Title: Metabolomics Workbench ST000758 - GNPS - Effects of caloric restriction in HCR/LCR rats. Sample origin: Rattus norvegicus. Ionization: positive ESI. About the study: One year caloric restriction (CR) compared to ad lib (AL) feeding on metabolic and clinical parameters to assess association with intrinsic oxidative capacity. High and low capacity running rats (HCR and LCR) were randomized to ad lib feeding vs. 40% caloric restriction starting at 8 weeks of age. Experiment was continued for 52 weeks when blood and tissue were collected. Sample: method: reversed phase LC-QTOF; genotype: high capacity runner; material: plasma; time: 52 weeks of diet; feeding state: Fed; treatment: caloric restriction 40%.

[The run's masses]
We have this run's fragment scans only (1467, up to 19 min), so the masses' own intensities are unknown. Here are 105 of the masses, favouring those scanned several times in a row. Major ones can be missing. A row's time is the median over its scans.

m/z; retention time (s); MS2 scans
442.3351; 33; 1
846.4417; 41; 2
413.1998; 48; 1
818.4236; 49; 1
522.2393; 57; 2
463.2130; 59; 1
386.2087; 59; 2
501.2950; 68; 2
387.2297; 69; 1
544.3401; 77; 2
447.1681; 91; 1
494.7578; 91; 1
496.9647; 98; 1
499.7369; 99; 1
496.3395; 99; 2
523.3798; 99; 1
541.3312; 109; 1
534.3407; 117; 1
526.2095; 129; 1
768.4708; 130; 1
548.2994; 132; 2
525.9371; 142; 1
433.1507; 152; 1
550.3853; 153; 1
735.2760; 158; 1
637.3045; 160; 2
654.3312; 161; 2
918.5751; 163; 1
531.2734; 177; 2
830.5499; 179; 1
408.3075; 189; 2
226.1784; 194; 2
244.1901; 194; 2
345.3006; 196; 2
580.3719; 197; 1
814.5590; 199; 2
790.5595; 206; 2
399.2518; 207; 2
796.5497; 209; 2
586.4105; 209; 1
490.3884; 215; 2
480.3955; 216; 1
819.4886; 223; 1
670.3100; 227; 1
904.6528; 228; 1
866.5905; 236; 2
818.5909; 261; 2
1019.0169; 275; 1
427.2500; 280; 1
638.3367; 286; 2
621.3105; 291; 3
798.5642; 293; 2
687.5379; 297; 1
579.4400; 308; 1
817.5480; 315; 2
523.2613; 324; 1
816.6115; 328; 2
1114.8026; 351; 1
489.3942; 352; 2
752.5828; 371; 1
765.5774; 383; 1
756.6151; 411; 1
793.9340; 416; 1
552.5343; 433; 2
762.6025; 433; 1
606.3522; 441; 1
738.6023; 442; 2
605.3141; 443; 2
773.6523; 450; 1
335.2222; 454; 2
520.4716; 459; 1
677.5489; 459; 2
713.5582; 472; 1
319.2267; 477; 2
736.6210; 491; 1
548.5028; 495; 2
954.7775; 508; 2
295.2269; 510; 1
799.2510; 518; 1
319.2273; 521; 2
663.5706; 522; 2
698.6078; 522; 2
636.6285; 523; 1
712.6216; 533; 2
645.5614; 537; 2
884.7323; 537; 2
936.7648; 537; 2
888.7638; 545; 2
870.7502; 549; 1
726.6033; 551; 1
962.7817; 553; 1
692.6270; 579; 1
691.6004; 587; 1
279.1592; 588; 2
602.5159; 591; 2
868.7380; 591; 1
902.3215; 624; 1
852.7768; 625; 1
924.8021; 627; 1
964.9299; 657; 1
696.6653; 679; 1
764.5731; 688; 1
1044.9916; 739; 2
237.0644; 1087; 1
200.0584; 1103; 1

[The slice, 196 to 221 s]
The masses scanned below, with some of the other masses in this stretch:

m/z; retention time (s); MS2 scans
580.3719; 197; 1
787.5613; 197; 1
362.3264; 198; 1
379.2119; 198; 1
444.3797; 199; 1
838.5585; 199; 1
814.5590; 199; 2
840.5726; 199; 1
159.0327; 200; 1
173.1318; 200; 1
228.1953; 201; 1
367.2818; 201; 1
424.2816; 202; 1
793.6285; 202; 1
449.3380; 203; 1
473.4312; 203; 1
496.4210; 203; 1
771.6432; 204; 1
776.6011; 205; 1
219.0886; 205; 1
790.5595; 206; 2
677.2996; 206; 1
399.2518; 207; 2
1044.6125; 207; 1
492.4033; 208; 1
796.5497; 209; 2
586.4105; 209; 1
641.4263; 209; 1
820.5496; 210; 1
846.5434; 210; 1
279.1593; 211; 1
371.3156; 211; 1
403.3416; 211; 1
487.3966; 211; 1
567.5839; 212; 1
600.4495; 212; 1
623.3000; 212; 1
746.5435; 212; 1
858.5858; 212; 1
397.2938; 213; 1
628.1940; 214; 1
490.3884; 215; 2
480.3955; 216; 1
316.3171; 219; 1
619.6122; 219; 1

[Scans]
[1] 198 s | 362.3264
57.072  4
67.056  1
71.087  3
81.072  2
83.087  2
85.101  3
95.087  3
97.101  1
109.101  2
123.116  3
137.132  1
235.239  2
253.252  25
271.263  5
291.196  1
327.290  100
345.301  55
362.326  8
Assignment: Likely the lipid MG 17:0 (C20H40O4, [M+NH4]+). (p = 0.83).
Fragment ions: 253.252 = C17H33O+; 271.263 = C17H35O2+ (C3H9NO2 lost); 327.290 = C20H39O3+ (H2O + NH3 lost); 345.301 = C20H41O4+ (NH3 lost); 362.326 = C20H44NO4+ precursor

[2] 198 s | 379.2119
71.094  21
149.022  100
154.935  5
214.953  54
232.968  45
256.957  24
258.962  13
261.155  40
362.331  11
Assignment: Tentative composition C21H31O6+. This scan alone may not settle the call.

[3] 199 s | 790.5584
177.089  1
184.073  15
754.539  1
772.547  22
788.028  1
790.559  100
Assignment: Tentative composition C42H81NO10P+. (p = 0.65). Class: Glycerophospholipids.
Fragment ions: 184.073 = C5H15NO4P+; 754.539 = C42H77NO8P+ (2 H2O lost); 772.547 = C42H79NO9P+ (H2O lost); 790.559 = C42H81NO10P+ precursor

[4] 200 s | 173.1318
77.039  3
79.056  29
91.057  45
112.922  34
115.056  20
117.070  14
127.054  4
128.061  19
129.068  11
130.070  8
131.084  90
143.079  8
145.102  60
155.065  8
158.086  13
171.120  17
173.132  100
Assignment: Tentative composition C13H17+. May be an in-source fragment.

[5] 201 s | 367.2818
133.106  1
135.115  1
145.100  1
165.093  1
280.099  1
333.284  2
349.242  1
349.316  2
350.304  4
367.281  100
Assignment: Elutes with scan 1, and together they fit one molecule, C20H40O4, as [M+NH4]+ there and [M+Na]+ here. So this ion is probably C20H40NaO4+.

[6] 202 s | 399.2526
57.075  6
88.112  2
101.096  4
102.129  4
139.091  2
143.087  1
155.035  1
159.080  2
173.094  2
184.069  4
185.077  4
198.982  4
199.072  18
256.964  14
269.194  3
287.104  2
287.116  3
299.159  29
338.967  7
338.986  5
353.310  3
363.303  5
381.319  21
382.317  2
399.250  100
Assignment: Composition C18H40O7P+; not identified further. This scan alone may not settle the call.

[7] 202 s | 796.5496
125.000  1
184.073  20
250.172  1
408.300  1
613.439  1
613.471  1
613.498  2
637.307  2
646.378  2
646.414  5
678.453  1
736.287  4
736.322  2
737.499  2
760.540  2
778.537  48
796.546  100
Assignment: Ion C44H79NO9P+, likely [M+H]+ of C44H78NO9P; structure open. (p = 0.80). Class: Glycerophospholipids.
Fragment ions: 184.073 = C5H15NO4P+; 778.537 = C44H77NO8P+ (H2O lost); 796.546 = C44H79NO9P+ precursor

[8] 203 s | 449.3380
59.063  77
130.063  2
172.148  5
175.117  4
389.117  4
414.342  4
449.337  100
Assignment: Tentative composition C26H45N2O4+. This ion alone may not settle the call.

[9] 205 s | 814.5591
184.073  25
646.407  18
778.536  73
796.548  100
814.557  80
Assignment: A weak lead: PC O-36:5;O3, C44H80NO10P, [M+H]+. (p = 0.58).
Fragment ions: 184.073 = C5H15NO4P+; 646.407 = C33H61NO9P+; 778.536 = C44H77NO8P+ (2 H2O lost); 796.548 = C44H79NO9P+ (H2O lost); 814.557 = C44H81NO10P+ precursor

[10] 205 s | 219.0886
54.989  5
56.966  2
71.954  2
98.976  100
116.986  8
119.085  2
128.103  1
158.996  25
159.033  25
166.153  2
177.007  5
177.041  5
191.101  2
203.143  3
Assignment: Likely metal adduct ion. (p = 0.71)

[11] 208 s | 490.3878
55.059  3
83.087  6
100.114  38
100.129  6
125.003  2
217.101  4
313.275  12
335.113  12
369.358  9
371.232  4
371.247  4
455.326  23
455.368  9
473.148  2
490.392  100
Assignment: Composition C30H52NO4+; not identified further. This scan alone may not settle the call.

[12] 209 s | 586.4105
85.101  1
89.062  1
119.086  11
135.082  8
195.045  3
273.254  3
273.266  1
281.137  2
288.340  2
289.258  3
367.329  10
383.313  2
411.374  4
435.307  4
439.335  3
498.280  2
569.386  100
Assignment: Precursor loses NH3 to 569.386. Small ions: 119.086 C9H11+.

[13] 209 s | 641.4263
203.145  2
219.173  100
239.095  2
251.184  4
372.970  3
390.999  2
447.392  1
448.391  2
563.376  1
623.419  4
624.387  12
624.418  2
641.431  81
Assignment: Tentative composition C32H63N2NaO7P+. This ion alone may not settle the call. (p = 0.54).
Fragment ions: 219.173 = C13H24NaO+; 641.431 = C32H63N2NaO7P+ precursor

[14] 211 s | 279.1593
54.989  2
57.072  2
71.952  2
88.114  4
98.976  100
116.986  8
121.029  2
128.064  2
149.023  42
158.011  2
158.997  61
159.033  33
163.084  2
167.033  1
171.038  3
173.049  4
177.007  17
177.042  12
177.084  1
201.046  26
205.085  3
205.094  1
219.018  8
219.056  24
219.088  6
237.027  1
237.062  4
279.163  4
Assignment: Reads as calcium adduct ion (CaC10H27N2O4+). (p = 0.73)

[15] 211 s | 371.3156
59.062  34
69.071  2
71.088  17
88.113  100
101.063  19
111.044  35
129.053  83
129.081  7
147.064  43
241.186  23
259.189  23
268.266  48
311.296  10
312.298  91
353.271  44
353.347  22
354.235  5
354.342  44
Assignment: Precursor loses C2H4O2 to 311.296. Small ions: 88.113 C5H14N+.

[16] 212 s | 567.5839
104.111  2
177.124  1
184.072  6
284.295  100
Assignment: Tentative composition C36H75N2O2+. (p = 0.84).
Fragment ions: 284.295 = C18H38NO+

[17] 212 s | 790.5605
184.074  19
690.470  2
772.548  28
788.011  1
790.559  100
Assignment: Tentative composition C42H81NO10P+. (p = 0.90). Class: Glycerophospholipids.
Fragment ions: 184.074 = C5H15NO4P+; 690.470 = C36H69NO9P+; 772.548 = C42H79NO9P+ (H2O lost); 790.559 = C42H81NO10P+ precursor

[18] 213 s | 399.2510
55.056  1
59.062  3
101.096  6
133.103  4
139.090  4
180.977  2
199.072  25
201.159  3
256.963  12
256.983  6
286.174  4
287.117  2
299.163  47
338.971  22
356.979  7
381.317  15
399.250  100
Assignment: Tri(butoxyethyl)phosphate, CCCCOCCOP(=O)(OCCOCCCC)OCCOCCCC or a close isomer (C18H39O7P, [M+H]+).

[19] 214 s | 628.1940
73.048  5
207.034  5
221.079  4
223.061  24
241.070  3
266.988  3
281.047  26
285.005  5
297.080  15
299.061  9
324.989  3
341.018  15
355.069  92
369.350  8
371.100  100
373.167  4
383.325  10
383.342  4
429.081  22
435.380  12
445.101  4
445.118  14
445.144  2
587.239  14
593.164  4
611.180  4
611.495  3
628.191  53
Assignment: Likely siloxane background ion. (p = 0.95)

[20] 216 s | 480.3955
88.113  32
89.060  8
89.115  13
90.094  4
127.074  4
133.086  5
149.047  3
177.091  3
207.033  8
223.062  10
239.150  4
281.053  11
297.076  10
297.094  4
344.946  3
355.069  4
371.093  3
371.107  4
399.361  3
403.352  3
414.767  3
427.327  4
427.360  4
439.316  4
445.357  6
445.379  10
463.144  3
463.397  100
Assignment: Small ions: 89.060 C4H9O2+, 88.113 C5H14N+.

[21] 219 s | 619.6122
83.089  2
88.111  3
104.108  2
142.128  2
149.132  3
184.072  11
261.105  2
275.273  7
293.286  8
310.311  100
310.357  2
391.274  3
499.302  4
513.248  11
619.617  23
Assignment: Composition C40H79N2O2+; not identified further. (p = 0.95).
Fragment ions: 275.273 = C20H35+; 293.286 = C20H37O+; 310.311 = C20H40NO+; 619.617 = C40H79N2O2+ precursor

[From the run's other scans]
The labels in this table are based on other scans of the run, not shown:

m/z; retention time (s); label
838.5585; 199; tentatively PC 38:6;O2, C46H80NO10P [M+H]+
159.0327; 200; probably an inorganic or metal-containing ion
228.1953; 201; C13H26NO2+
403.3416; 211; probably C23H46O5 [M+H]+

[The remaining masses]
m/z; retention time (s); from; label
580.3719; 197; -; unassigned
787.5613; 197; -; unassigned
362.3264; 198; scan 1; likely MG 17:0, C20H40O4 [M+NH4]+
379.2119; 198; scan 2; tentatively C21H31O6+
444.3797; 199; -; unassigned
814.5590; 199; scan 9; tentatively PC O-36:5;O3, C44H80NO10P [M+H]+
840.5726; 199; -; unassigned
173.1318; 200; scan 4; tentatively C13H17+
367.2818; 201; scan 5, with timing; probably [M+Na]+ of the molecule that gives 362.3264 (likely MG 17:0)
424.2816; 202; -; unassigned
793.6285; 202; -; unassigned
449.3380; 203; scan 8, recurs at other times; tentatively C26H45N2O4+ (perhaps background, or a peak's tail)
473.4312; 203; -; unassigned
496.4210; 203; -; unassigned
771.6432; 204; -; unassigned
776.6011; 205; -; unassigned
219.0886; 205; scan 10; probably a metal adduct ion
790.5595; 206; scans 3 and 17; tentatively C42H81NO10P+
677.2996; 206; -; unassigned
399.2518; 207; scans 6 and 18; likely Tri(butoxyethyl)phosphate or an isomer, C18H39O7P [M+H]+, usually a lab contaminant
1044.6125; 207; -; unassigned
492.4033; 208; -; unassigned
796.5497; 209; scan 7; probably C44H78NO9P [M+H]+
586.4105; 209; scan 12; unassigned
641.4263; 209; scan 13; tentatively C32H63N2NaO7P+
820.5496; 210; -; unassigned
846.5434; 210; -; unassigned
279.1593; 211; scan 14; probably a calcium adduct ion
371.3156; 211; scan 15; unassigned
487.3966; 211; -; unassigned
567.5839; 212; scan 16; tentatively C36H75N2O2+
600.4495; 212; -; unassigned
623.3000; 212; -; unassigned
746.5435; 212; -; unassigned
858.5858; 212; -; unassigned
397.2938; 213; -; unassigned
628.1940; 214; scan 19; probably a siloxane background ion
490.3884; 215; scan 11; probably C30H52NO4+
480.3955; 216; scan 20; unassigned
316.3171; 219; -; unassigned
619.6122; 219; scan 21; C40H79N2O2+

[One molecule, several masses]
- At 198 s, 2 masses probably come from one molecule, likely MG 17:0 (C20H40O4): 362.3264 [M+NH4]+ and 367.2818 [M+Na]+.